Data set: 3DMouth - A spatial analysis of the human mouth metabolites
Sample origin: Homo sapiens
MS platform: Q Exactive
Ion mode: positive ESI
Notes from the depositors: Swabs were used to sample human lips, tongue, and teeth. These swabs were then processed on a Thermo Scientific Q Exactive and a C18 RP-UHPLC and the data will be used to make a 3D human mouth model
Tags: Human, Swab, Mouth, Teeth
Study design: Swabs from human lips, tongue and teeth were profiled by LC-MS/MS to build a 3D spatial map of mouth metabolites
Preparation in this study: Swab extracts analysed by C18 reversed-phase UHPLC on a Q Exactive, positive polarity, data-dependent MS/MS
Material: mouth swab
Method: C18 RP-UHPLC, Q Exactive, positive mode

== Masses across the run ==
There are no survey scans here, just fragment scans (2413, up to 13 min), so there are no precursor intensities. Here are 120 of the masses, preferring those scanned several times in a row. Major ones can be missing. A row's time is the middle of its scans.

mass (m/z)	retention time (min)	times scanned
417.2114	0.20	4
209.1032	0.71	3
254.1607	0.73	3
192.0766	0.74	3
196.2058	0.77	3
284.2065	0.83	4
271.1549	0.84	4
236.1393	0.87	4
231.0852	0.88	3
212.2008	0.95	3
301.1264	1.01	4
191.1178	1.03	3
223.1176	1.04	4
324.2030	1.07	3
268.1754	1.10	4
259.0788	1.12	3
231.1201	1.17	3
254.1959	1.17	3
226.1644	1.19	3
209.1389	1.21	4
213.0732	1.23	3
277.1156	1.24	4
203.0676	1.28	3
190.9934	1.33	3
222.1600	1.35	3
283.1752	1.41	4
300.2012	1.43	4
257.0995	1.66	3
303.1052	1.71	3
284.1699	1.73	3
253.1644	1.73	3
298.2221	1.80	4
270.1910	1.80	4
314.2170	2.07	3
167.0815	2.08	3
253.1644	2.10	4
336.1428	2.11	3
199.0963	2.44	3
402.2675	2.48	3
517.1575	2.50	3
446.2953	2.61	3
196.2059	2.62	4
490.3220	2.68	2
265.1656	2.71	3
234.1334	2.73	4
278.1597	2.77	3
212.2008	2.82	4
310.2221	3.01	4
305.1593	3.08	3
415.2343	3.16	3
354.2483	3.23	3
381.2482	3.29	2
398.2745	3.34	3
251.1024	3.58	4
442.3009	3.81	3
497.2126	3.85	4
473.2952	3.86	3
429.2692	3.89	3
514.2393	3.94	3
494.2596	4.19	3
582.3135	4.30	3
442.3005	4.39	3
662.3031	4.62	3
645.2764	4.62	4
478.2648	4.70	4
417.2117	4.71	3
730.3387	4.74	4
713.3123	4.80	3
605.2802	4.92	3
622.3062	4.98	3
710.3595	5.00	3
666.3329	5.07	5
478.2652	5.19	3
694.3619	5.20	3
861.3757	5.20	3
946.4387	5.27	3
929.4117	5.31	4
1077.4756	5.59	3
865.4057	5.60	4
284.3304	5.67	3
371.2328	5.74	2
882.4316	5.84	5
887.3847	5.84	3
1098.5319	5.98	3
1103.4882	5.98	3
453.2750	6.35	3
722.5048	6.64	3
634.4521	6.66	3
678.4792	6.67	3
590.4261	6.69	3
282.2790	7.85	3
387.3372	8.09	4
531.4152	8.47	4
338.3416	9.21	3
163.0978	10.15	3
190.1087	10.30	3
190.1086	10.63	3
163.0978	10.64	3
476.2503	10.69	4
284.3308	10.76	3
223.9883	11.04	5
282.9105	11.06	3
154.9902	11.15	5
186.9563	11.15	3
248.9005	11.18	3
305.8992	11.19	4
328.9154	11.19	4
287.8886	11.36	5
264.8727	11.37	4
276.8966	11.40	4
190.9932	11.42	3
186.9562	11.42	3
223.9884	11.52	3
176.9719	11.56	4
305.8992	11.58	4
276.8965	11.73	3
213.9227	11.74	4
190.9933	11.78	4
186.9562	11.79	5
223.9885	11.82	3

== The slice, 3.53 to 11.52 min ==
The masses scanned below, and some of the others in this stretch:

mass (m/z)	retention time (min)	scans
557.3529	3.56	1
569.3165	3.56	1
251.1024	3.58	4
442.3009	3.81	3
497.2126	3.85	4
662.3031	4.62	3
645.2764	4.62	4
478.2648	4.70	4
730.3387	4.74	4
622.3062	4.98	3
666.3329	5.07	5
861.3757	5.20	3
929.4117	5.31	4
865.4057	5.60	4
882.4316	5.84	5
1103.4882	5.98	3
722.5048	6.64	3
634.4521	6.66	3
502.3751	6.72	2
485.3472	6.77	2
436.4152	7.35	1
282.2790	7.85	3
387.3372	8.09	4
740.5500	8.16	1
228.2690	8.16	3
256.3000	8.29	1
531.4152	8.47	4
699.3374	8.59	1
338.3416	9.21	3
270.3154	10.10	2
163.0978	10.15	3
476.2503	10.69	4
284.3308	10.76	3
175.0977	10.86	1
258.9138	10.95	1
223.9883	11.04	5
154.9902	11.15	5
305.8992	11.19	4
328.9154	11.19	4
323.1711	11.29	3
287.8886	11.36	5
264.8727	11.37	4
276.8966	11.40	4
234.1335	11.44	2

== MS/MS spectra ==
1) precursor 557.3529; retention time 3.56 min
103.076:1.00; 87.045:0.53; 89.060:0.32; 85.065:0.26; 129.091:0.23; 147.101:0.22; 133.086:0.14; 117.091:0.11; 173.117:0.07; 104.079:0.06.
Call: Tentatively C=CCOCCOCCOCCOCCOCCOCCOCCOCCOCCOCCOCCOC (C26H52O12, [M+H]+). Likely class: Organooxygen compounds.
Assigned peaks: 147.101 = C7H15O3+ | 129.091 = C7H13O2+ | 117.091 = C6H13O2+ | 103.076 = C5H11O2+ | 89.060 = C4H9O2+ | 87.045 = C4H7O2+ | 85.065 = C5H9O+
Structure candidates for C26H52O12 [M+H]+, most likely first: 0.61 C=CCOCCOCCOCCOCCOCCOCCOCCOCCOCCOCCOCCOC | 0.06 COCCOCCOCCOCCOCCOCCOCCOCCOCCOCCOC1CCCCO1 | 0.03 C=COCCCOCCOCCOCCOCCOCCOCCOCCOCCOCCOCCOC | 0.30 something else

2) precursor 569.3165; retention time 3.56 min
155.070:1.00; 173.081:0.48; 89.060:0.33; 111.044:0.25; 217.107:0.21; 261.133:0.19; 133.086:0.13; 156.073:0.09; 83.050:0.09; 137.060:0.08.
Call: By mass alone: 89.060 C4H9O2+, 83.050 C5H7O+. Commonly read as 89.060 (polyethylene glycol unit), though other structures fit. No confident formula. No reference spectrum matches.

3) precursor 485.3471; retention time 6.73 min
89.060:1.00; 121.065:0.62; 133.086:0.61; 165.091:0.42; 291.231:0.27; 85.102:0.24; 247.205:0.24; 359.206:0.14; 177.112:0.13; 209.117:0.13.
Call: [M+H]+ of C27H48O7; a weak lead is CCCCCCCCCc1ccc(OCCOCCOCCOCCOCCOCCO)cc1 or something close to it. Likely class: Benzene and substituted derivatives.
Assigned peaks: 165.091 = C10H13O2+ | 121.065 = C8H9O+ | 85.102 = C6H13+
Structure candidates for C27H48O7 [M+H]+, most likely first: 0.12 CCCCCCCCCc1ccc(OCCOCCOCCOCCOCCOCCO)cc1 | 0.12 CCCCCCC(C)(C)c1ccc(OCCOCCOCCOCCOCCOCCO)cc1 | 0.76 something else

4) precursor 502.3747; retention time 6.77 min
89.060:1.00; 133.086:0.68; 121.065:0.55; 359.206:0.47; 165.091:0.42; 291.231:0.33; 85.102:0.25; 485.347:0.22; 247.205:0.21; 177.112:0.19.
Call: Comes out with scan 3, and the two masses fit one molecule, C27H48O7, as [M+H]+ there and [M+NH4]+ here. So this ion is probably C27H52NO7+.
Assigned peaks: 165.091 = C10H13O2+ | 121.065 = C8H9O+ | 85.102 = C6H13+

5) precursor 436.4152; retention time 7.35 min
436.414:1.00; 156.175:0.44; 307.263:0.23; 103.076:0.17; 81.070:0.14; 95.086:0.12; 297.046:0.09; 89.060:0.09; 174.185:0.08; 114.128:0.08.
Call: By mass alone: 114.128 C7H16N+, 95.086 C7H11+, 89.060 C4H9O2+, 81.070 C6H9+. Commonly read as 89.060 (polyethylene glycol unit), though other structures fit. No confident formula. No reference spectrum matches.

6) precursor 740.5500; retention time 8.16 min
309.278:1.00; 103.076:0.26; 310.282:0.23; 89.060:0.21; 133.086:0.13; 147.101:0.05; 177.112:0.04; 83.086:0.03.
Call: C38H78NO12+; most likely C38H74O12 as [M+NH4]+. No structure assigned.

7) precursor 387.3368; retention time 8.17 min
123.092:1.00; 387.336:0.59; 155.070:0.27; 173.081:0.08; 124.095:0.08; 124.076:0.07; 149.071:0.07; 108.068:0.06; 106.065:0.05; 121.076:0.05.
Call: By mass alone: 123.092 C7H11N2+, 106.065 C7H8N+. Ranked ion formulas (unconfirmed): C25H43N2O+ 0.45. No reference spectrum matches.

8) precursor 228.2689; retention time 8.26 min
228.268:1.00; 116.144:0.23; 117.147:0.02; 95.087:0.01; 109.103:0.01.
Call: Ion formula C15H34N+; adduct and structure open. Likely class: Organonitrogen compounds. A better scan would help confirm this.
Assigned peaks: 228.268 = C15H34N+ precursor | 116.144 = C7H18N+

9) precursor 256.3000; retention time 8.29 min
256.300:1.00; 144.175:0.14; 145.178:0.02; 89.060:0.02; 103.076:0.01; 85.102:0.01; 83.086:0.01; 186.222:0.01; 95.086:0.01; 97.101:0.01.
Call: Ranked ion formulas (unconfirmed): C17H38N+ 0.68. Under C17H38N+: fragment formulas: 186.222 C12H28N+, 144.175 C9H22N+, 85.102 C6H13+, 83.086 C6H11+. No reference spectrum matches.

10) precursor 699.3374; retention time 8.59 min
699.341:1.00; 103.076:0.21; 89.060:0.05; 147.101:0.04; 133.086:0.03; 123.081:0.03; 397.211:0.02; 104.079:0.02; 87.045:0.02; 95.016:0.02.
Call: By mass alone: 89.060 C4H9O2+, 87.045 C4H7O2+. Commonly read as 89.060 (polyethylene glycol unit), though other structures fit. No confident formula. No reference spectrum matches.

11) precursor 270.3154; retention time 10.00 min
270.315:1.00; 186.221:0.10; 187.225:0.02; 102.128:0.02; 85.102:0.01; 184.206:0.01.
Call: By mass alone: 102.128 C6H16N+, 85.102 C6H13+. No confident formula. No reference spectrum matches.

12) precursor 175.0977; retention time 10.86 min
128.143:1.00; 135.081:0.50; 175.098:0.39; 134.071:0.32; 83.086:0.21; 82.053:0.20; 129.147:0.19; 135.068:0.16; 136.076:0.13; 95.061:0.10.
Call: Ion formula C9H11N4+; adduct and structure open. A better scan would help confirm this.

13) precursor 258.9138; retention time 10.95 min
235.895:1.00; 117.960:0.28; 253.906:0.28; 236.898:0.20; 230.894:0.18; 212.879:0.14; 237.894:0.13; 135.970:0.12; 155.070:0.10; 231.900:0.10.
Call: Reads as inorganic or metal-containing ion.

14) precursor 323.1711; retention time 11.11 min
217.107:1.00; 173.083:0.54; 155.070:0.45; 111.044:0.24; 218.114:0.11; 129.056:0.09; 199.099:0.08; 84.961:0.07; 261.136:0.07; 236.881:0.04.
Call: Ion formula C14H27O8+; adduct and structure open. A better scan would help confirm this.

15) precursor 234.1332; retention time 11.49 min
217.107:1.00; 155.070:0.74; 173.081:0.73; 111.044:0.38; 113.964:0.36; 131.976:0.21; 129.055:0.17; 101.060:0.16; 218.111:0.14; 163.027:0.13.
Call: C10H20NO5+; most likely C10H16O5 as [M+NH4]+. No structure assigned. A better scan would help confirm this.
Assigned peaks: 173.081 = C8H13O4+ (loss of C2H7NO) | 129.055 = C6H9O3+ | 111.044 = C6H7O2+ | 101.060 = C5H9O2+
Structure candidates for C10H16O5 [M+NH4]+, most likely first: 0.20 Lactone G (AA-DEG), O=C1CCCCC(=O)OCCOCCO1 | 0.03 1,2,7-trioxacyclotridecane-8,13-dione, O=C1CCCCC(=O)OOCCCCO1 | 0.77 something else

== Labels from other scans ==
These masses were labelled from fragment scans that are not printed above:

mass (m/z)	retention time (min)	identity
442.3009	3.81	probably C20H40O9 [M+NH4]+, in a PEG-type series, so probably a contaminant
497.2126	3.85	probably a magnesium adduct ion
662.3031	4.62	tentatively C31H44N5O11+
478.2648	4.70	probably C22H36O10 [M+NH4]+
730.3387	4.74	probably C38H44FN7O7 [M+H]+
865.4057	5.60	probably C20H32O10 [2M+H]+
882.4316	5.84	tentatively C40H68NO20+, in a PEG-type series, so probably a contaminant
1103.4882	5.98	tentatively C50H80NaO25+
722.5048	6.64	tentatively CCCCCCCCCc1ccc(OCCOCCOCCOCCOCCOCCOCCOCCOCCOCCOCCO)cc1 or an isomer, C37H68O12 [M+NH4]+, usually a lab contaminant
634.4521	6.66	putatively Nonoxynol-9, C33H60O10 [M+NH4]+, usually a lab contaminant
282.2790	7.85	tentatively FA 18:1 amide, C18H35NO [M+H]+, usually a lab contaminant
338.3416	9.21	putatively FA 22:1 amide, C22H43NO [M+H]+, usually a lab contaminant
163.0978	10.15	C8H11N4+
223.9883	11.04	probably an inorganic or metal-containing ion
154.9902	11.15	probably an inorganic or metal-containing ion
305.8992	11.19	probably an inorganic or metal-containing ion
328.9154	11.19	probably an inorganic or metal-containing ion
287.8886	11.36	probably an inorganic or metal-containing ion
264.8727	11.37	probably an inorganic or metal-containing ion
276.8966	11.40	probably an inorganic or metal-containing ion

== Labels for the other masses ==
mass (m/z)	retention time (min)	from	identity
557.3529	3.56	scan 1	tentatively C=CCOCCOCCOCCOCCOCCOCCOCCOCCOCCOCCOCCOC, C26H52O12 [M+H]+, usually a lab contaminant
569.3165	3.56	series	probably a PEG-type polymer or detergent, in a series 44.026 Da apart in neutral mass
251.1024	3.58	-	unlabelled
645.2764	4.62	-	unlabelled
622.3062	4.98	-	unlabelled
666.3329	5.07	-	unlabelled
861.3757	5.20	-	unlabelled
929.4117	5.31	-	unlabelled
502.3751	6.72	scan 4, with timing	probably [M+NH4]+ of the molecule that gives 485.3472 (tentatively CCCCCCCCCc1ccc(OCCOCCOCCOCCOCCOCCO)cc1 or an isomer), usually a lab contaminant
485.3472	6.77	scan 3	tentatively CCCCCCCCCc1ccc(OCCOCCOCCOCCOCCOCCO)cc1 or an isomer, C27H48O7 [M+H]+, usually a lab contaminant
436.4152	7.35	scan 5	unlabelled
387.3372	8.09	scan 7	unlabelled
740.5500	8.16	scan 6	probably C38H74O12 [M+NH4]+
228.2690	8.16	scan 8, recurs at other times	probably C15H34N+ (perhaps background, or a peak's tail)
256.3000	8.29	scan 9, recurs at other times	unlabelled (perhaps background, or a peak's tail)
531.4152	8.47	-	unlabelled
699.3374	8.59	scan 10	unlabelled
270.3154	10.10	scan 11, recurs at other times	unlabelled (perhaps background, or a peak's tail)
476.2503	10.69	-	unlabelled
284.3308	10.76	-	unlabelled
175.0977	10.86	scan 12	probably C9H11N4+
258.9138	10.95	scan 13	probably an inorganic or metal-containing ion
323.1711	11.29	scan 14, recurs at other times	probably C14H27O8+ (perhaps background, or a peak's tail)
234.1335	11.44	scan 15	probably C10H16O5 [M+NH4]+

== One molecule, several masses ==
- At 6.77 min, 2 masses probably come from one molecule, tentatively CCCCCCCCCc1ccc(OCCOCCOCCOCCOCCOCCO)cc1 or an isomer (C27H48O7), usually a lab contaminant: 485.3472 [M+H]+ and 502.3751 [M+NH4]+.